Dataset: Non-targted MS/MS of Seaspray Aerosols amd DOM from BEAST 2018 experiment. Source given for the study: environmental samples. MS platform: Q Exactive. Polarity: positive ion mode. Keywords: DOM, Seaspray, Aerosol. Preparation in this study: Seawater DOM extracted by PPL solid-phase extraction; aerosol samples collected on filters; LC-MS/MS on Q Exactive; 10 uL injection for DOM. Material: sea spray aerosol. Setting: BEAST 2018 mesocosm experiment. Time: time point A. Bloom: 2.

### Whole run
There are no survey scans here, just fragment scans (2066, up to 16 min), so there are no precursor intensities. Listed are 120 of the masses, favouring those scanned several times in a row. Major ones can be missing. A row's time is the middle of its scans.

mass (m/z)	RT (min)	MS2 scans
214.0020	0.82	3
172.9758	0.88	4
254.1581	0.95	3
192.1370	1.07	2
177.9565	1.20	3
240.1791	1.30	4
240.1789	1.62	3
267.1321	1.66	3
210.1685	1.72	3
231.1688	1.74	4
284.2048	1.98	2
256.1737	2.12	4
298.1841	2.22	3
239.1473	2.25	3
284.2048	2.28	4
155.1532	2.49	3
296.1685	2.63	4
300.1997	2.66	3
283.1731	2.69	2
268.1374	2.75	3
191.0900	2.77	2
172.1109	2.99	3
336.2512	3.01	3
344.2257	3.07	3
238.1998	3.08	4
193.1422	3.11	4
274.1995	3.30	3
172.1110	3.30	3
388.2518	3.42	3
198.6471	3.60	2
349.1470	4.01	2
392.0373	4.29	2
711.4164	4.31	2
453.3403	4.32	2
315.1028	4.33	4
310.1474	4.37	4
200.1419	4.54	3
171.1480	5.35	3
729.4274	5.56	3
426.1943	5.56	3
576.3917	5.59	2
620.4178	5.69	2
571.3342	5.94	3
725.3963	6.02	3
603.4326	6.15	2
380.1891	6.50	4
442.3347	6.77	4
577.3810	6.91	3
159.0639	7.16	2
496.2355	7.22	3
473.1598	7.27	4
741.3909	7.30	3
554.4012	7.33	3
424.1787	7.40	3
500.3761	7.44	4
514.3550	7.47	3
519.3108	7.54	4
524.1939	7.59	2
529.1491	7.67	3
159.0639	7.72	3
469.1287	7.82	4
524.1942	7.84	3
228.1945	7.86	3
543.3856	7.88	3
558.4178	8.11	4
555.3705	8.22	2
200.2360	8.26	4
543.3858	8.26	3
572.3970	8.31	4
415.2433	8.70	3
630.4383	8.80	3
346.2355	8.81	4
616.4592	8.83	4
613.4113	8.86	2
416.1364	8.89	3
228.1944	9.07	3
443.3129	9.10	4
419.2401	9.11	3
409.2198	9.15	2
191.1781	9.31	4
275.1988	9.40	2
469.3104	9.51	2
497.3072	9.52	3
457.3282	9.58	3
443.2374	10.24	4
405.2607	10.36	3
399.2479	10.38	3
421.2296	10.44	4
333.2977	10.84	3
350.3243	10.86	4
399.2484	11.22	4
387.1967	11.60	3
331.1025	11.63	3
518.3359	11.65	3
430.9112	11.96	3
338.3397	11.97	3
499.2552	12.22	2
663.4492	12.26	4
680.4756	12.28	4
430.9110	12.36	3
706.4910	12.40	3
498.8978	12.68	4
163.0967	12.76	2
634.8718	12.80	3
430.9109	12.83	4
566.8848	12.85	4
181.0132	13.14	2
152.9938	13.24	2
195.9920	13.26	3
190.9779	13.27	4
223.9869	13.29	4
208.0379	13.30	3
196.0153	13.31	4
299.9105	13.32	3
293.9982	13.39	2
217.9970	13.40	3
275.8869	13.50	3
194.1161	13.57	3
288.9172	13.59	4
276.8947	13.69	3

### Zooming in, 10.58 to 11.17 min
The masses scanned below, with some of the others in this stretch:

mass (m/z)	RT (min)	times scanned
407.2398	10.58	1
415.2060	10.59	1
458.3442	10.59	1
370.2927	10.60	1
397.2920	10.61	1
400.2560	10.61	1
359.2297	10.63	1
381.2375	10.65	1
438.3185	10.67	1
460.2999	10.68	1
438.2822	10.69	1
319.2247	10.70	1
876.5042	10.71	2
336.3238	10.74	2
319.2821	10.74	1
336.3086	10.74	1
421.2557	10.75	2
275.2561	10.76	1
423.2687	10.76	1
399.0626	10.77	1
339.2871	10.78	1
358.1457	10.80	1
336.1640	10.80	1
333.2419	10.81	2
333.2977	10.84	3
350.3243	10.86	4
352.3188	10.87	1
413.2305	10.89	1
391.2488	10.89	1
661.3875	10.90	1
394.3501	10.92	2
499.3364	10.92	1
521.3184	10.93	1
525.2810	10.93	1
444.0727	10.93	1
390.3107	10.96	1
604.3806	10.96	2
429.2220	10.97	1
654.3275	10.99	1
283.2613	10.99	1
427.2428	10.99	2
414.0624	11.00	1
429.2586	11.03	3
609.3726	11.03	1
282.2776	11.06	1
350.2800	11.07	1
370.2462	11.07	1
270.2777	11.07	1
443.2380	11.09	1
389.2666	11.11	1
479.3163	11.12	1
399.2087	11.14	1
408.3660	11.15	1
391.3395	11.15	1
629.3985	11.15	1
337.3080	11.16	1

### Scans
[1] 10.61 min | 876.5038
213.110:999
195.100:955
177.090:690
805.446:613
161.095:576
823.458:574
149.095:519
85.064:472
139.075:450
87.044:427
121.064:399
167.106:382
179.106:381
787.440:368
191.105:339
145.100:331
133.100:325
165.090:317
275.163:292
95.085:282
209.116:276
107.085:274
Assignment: [M+NH4]+ of C47H70O14; a weak lead is CC1=CC(C)CC2(C)CCC(O2)C23CCC(C)(CC(O2)C2OC(C)(CC2=O)C2OC4(CCCC(O4)C(C)C(=O)OC4CC(C5(O)OCCC(C)C5O)OC4C=C1)CCC2O)O3 or something close to it. Estimated probability 0.51.

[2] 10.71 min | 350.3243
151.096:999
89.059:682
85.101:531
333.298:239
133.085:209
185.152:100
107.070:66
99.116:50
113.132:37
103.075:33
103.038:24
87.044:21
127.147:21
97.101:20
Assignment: Mass differences fit NH3 to 333.298. [M+NH4]+ of C19H40O4; a weak lead is 2-[2-(2-tridecoxyethoxy)ethoxy]ethanol, CCCCCCCCCCCCCOCCOCCOCCO or something close to it. Estimated probability 0.57.

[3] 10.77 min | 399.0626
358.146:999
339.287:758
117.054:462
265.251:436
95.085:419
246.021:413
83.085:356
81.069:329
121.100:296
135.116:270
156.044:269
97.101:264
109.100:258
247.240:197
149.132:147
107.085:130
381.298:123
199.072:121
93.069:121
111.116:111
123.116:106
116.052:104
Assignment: Low-mass fragments fit 121.100 C9H13+, 117.054 C5H9O3+, 95.085 C7H11+, 83.085 C6H11+, 81.069 C6H9+. Formula: undetermined. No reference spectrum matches.

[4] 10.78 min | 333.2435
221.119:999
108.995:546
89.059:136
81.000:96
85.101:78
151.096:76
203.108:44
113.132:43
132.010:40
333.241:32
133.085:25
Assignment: Low-mass fragments fit 89.059 C4H9O2+, 85.101 C6H13+. Ranked ion formulas (unconfirmed): C18H37O3S+, score 0.90. The first would be C18H36O3S as [M+H]+. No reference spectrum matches.

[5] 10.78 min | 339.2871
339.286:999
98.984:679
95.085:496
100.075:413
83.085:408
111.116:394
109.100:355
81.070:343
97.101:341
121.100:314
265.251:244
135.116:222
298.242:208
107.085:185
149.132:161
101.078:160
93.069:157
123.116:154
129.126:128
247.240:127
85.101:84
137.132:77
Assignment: Composition C21H39O3+; not identified further. Estimated probability 1.00.

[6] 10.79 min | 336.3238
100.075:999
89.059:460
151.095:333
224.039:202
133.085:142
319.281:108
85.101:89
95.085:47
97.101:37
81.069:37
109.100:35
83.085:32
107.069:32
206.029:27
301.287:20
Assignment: Ion formula probably C22H42NO+. This scan alone may not settle the call. Some main peaks are unassigned, so the spectrum may be mixed.

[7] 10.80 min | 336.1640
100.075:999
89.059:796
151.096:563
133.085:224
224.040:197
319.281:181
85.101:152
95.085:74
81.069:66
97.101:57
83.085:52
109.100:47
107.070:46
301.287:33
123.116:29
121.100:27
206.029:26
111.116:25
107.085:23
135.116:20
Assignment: Mass differences fit C8H13NO5 to 133.085. Low-mass fragments fit 151.096 C6H15O4+, 133.085 C6H13O3+, 100.075 C5H10NO+, 89.059 C4H9O2+, 85.101 C6H13+. Formula: undetermined. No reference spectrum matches.

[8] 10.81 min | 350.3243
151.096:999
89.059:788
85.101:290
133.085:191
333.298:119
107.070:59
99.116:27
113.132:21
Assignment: Mass differences fit NH3 to 333.298. [M+NH4]+ of C19H40O4; a weak lead is 2-[2-(2-tridecoxyethoxy)ethoxy]ethanol, CCCCCCCCCCCCCOCCOCCOCCO or something close to it. Estimated probability 0.57.

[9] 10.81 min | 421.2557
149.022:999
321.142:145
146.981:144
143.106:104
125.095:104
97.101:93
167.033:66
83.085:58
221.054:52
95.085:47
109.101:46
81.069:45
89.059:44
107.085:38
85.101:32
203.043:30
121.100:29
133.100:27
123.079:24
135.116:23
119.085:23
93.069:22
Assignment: C24H37O6+; most likely C24H36O6 as [M+H]+. No structure assigned. Estimated probability 0.80.

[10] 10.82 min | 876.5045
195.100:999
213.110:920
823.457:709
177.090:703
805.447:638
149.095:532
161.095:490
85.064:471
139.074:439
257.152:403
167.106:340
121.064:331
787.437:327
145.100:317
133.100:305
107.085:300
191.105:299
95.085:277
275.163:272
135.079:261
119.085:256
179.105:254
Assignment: [M+NH4]+ of C47H70O14; a weak lead is CC1=CC(C)CC2(C)CCC(O2)C23CCC(C)(CC(O2)C2OC(C)(CC2=O)C2OC4(CCCC(O4)C(C)C(=O)OC4CC(C5(O)OCCC(C)C5O)OC4C=C1)CCC2O)O3 or something close to it. Estimated probability 0.51.

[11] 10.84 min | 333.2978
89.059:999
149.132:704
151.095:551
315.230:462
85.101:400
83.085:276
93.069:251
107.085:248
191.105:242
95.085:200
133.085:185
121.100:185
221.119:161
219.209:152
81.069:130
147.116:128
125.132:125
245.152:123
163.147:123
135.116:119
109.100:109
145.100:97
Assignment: Elutes with scan 2, and together they fit one molecule, C19H40O4, as [M+NH4]+ there and [M+H]+ here. The ion is then C19H41O4+.
Ranked candidates for C19H40O4 [M+H]+: 2-[2-(2-tridecoxyethoxy)ethoxy]ethanol, CCCCCCCCCCCCCOCCOCCOCCO, p=29%; 1-[2-(2-hydroxyethoxy)ethoxy]-13-methyltetradecan-2-ol, CC(C)CCCCCCCCCCC(O)COCCOCCO, p=6%; 2-[2-(2-tridecan-5-yloxyethoxy)ethoxy]ethanol, CCCCCCCCC(CCCC)OCCOCCOCCO, p=3%; none of these, p=62%

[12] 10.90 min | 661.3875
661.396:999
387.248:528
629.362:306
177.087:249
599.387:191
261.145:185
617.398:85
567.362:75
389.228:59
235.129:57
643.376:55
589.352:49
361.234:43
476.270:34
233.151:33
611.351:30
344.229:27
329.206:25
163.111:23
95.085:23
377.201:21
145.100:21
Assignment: Mass differences fit H2O to 643.376, CH4O to 629.362, CO2 to 617.398. Formula: undetermined. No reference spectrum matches.

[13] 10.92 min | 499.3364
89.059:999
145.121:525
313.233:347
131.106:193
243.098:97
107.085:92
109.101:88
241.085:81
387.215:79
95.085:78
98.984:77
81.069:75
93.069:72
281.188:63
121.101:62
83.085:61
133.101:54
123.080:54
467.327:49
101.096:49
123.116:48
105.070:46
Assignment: Low-mass fragments fit 145.121 C8H17O2+, 131.106 C7H15O2+, 109.101 C8H13+, 107.085 C8H11+, 89.059 C4H9O2+. Ranked ion formulas (unconfirmed): C29H48NaO5+, score 0.32. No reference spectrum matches.

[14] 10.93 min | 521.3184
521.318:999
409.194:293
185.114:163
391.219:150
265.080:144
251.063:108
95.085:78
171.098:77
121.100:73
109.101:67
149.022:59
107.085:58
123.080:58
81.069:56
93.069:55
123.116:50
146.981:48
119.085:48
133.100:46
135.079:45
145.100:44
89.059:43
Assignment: Ion formula probably C24H51NaO8P+. Estimated probability 0.50.

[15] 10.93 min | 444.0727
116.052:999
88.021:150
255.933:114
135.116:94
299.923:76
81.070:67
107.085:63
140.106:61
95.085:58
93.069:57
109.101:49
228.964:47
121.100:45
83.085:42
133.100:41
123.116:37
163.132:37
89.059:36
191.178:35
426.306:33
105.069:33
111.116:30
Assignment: Low-mass fragments fit 140.106 C8H14NO+, 135.116 C10H15+, 107.085 C8H11+, 95.085 C7H11+, 81.070 C6H9+. Formula: undetermined. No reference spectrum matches.

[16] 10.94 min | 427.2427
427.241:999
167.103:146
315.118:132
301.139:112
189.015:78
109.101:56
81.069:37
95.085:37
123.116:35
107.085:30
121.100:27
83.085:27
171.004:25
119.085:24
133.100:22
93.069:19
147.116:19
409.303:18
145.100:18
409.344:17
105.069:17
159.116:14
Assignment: Ion formula probably C24H36NaO5+. Estimated probability 0.80.

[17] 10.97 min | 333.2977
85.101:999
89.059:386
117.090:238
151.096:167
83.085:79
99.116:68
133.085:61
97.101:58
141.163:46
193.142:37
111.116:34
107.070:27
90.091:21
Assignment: This mass peaks at the same time as that of scan 2, and together they fit one molecule, C19H40O4, as [M+NH4]+ there and [M+H]+ here. So this ion is probably C19H41O4+.
Ranked candidates for C19H40O4 [M+H]+: 1-[1-(1-decoxypropan-2-yloxy)propan-2-yloxy]propan-2-ol, CCCCCCCCCCOCC(C)OCC(C)OCC(C)O, p=26%; 2-[2-(2-tridecoxyethoxy)ethoxy]ethanol, CCCCCCCCCCCCCOCCOCCOCCO, p=11%; CC(CO)OCC(C)OCC(C)OC(C)(C)C(C)CC(C)(C)C, p=3%; none of these, p=60%

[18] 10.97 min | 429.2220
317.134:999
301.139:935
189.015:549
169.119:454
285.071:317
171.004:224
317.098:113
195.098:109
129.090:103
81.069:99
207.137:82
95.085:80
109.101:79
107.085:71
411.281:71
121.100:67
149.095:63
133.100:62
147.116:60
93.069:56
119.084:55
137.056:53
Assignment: C23H34NaO6+; most likely C23H34O6 as [M+Na]+. No structure assigned. Estimated probability 0.76.
Ranked candidates for C23H34O6 [M+Na]+: CCCCCCCCOC(=O)c1ccccc1C(=O)OCC1(CC)COCOC1, p=10%; none of these, p=90%

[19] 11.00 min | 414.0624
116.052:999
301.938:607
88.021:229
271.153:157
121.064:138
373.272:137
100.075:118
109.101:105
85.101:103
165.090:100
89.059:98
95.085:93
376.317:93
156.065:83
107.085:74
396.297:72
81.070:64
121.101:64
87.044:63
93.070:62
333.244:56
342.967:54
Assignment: Low-mass fragments fit 165.090 C10H13O2+, 121.064 C8H9O+, 109.101 C8H13+, 100.075 C5H10NO+, 85.101 C6H13+. Formula: undetermined. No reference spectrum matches.

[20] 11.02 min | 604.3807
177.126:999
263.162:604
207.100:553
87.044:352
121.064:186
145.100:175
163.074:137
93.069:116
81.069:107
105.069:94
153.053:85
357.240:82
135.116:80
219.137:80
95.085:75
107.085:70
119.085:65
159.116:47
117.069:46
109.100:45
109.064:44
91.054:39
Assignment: Likely Cc1cc(CCC(=O)OCCOCCOCCOC(=O)CCc2cc(C)c(O)c(C(C)(C)C)c2)cc(C(C)(C)C)c1O or a close isomer (C34H50O8, [M+NH4]+). Estimated probability 0.85. Class: Benzene and substituted derivatives.
Ranked candidates for C34H50O8 [M+NH4]+: Cc1cc(CCC(=O)OCCOCCOCCOC(=O)CCc2cc(C)c(O)c(C(C)(C)C)c2)cc(C(C)(C)C)c1O, p=46%; CCCCc1cc(CCC(=O)OCCOCCOCCOC(=O)CCc2cc(C)c(O)c(CCCC)c2)cc(C)c1O, p=5%; none of these, p=49%

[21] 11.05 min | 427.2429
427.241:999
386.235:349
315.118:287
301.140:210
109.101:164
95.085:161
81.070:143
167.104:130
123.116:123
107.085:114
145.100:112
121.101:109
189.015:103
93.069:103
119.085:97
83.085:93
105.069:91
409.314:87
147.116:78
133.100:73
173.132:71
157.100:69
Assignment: Ion formula probably C24H36NaO5+. This scan alone may not settle the call. Estimated probability 0.78.

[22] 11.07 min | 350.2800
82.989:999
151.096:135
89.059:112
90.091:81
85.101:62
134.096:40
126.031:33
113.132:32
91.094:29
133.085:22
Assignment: Low-mass fragments fit 90.091 C4H12NO+, 89.059 C4H9O2+, 85.101 C6H13+. Formula: undetermined. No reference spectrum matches.

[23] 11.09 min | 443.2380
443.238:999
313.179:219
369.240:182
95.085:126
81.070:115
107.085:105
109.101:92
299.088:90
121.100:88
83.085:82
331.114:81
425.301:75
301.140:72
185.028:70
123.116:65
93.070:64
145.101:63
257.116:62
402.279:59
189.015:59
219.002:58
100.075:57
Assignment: Ion formula probably C24H36NaO6+. Estimated probability 0.66.

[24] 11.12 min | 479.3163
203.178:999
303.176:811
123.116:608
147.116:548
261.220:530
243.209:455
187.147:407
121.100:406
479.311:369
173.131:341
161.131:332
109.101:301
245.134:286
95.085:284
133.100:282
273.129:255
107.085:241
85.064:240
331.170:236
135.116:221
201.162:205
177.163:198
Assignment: Low-mass fragments fit 173.131 C13H17+, 161.131 C12H17+, 147.116 C11H15+, 123.116 C9H15+, 121.100 C9H13+. Ranked ion formulas (unconfirmed): C28H47O4S+, score 0.63. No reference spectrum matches.

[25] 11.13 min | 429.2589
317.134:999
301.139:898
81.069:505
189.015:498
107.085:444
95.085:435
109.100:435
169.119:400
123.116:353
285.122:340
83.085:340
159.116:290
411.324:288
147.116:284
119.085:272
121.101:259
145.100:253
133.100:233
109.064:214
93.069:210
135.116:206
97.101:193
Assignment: Low-mass fragments fit 123.116 C9H15+, 109.100 C8H13+, 107.085 C8H11+, 95.085 C7H11+, 81.069 C6H9+. Formula: undetermined. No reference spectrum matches. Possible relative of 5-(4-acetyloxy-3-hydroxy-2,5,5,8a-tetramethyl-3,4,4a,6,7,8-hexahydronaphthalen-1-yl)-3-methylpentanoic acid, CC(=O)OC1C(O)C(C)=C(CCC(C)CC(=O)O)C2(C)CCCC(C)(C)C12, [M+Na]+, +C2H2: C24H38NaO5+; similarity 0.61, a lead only.

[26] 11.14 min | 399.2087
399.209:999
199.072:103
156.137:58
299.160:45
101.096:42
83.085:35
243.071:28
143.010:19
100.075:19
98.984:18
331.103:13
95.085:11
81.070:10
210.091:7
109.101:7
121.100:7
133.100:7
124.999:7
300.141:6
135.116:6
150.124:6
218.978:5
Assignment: Low-mass fragments fit 156.137 C9H18NO+, 101.096 C6H13O+, 100.075 C5H10NO+, 95.085 C7H11+, 83.085 C6H11+. Formula: undetermined. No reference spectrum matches.

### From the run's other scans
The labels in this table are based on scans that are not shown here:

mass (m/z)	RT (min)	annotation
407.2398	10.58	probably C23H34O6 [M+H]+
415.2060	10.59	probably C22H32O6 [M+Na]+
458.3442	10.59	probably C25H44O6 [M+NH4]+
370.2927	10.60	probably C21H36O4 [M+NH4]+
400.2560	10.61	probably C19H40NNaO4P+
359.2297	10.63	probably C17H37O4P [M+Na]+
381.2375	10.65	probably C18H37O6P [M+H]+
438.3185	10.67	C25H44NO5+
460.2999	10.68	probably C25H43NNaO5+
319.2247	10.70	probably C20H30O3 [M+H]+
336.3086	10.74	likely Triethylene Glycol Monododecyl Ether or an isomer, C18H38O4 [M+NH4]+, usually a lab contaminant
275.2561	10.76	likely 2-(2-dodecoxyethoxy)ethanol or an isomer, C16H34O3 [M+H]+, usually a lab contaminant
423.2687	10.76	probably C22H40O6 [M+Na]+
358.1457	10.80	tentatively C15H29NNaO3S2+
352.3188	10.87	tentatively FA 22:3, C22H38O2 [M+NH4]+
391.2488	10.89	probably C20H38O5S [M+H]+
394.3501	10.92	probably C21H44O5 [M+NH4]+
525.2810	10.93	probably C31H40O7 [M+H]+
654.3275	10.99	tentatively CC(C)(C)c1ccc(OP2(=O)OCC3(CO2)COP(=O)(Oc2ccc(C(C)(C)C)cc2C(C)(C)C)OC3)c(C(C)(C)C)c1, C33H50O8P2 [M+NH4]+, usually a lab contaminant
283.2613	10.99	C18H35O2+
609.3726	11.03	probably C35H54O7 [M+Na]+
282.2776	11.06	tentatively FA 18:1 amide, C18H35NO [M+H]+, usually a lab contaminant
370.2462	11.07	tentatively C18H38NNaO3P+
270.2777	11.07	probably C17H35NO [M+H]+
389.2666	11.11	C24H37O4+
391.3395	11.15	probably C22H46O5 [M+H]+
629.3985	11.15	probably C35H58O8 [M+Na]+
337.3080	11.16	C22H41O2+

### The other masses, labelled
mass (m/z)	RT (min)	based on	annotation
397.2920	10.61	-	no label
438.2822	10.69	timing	probably [M+NH4]+ of the molecule that gives 421.2557 (C24H36O6)
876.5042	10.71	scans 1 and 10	tentatively CC1=CC(C)CC2(C)CCC(O2)C23CCC(C)(CC(O2)C2OC(C)(CC2=O)C2OC4(CCCC(O4)C(C)C(=O)OC4CC(C5(O)OCCC(C)C5O)OC4C=C1)CCC2O)O3 or an isomer, C47H70O14 [M+NH4]+
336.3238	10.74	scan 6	tentatively C22H42NO+ (the spectrum may be mixed)
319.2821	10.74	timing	probably [M+H]+ of the molecule that gives 336.3086 (likely Triethylene Glycol Monododecyl Ether or an isomer), usually a lab contaminant
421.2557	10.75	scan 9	probably C24H36O6 [M+H]+
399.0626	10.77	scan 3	no label
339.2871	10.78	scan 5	C21H39O3+
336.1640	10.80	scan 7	no label
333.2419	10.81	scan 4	no label
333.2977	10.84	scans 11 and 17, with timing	probably [M+H]+ of the molecule that gives 350.3243 (tentatively 2-[2-(2-tridecoxyethoxy)ethoxy]ethanol or an isomer), usually a lab contaminant
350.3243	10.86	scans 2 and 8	tentatively 2-[2-(2-tridecoxyethoxy)ethoxy]ethanol or an isomer, C19H40O4 [M+NH4]+, usually a lab contaminant
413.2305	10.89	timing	probably [M+Na]+ of the molecule that gives 391.2488 (C20H38O5S)
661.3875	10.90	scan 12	no label
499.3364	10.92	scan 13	no label
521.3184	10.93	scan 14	tentatively C24H51NaO8P+
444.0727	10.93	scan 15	no label
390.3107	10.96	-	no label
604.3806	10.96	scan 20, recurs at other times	likely Cc1cc(CCC(=O)OCCOCCOCCOC(=O)CCc2cc(C)c(O)c(C(C)(C)C)c2)cc(C(C)(C)C)c1O or an isomer, C34H50O8 [M+NH4]+, usually a lab contaminant (perhaps background, or a peak's tail)
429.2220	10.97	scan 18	probably C23H34O6 [M+Na]+
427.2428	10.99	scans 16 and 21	tentatively C24H36NaO5+
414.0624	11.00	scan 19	no label
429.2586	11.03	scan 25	no label
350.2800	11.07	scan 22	no label
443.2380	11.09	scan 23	tentatively C24H36NaO6+
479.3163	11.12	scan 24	no label
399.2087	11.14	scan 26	no label
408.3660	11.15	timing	probably [M+NH4]+ of the molecule that gives 391.3395 (C22H46O5)

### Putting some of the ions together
- At 10.74 min, 2 masses probably come from one molecule, likely Triethylene Glycol Monododecyl Ether or an isomer (C18H38O4), usually a lab contaminant: 336.3086 [M+NH4]+ and 319.2821 [M+H]+.
- At 10.75 min, 2 masses probably come from one molecule, C24H36O6: 421.2557 [M+H]+ and 438.2822 [M+NH4]+.
- At 10.86 min, 2 masses probably come from one molecule, tentatively 2-[2-(2-tridecoxyethoxy)ethoxy]ethanol or an isomer (C19H40O4), usually a lab contaminant: 350.3243 [M+NH4]+ and 333.2977 [M+H]+.
- At 10.89 min, 2 masses probably come from one molecule, C20H38O5S: 391.2488 [M+H]+ and 413.2305 [M+Na]+.
- At 11.15 min, 2 masses probably come from one molecule, C22H46O5: 391.3395 [M+H]+ and 408.3660 [M+NH4]+.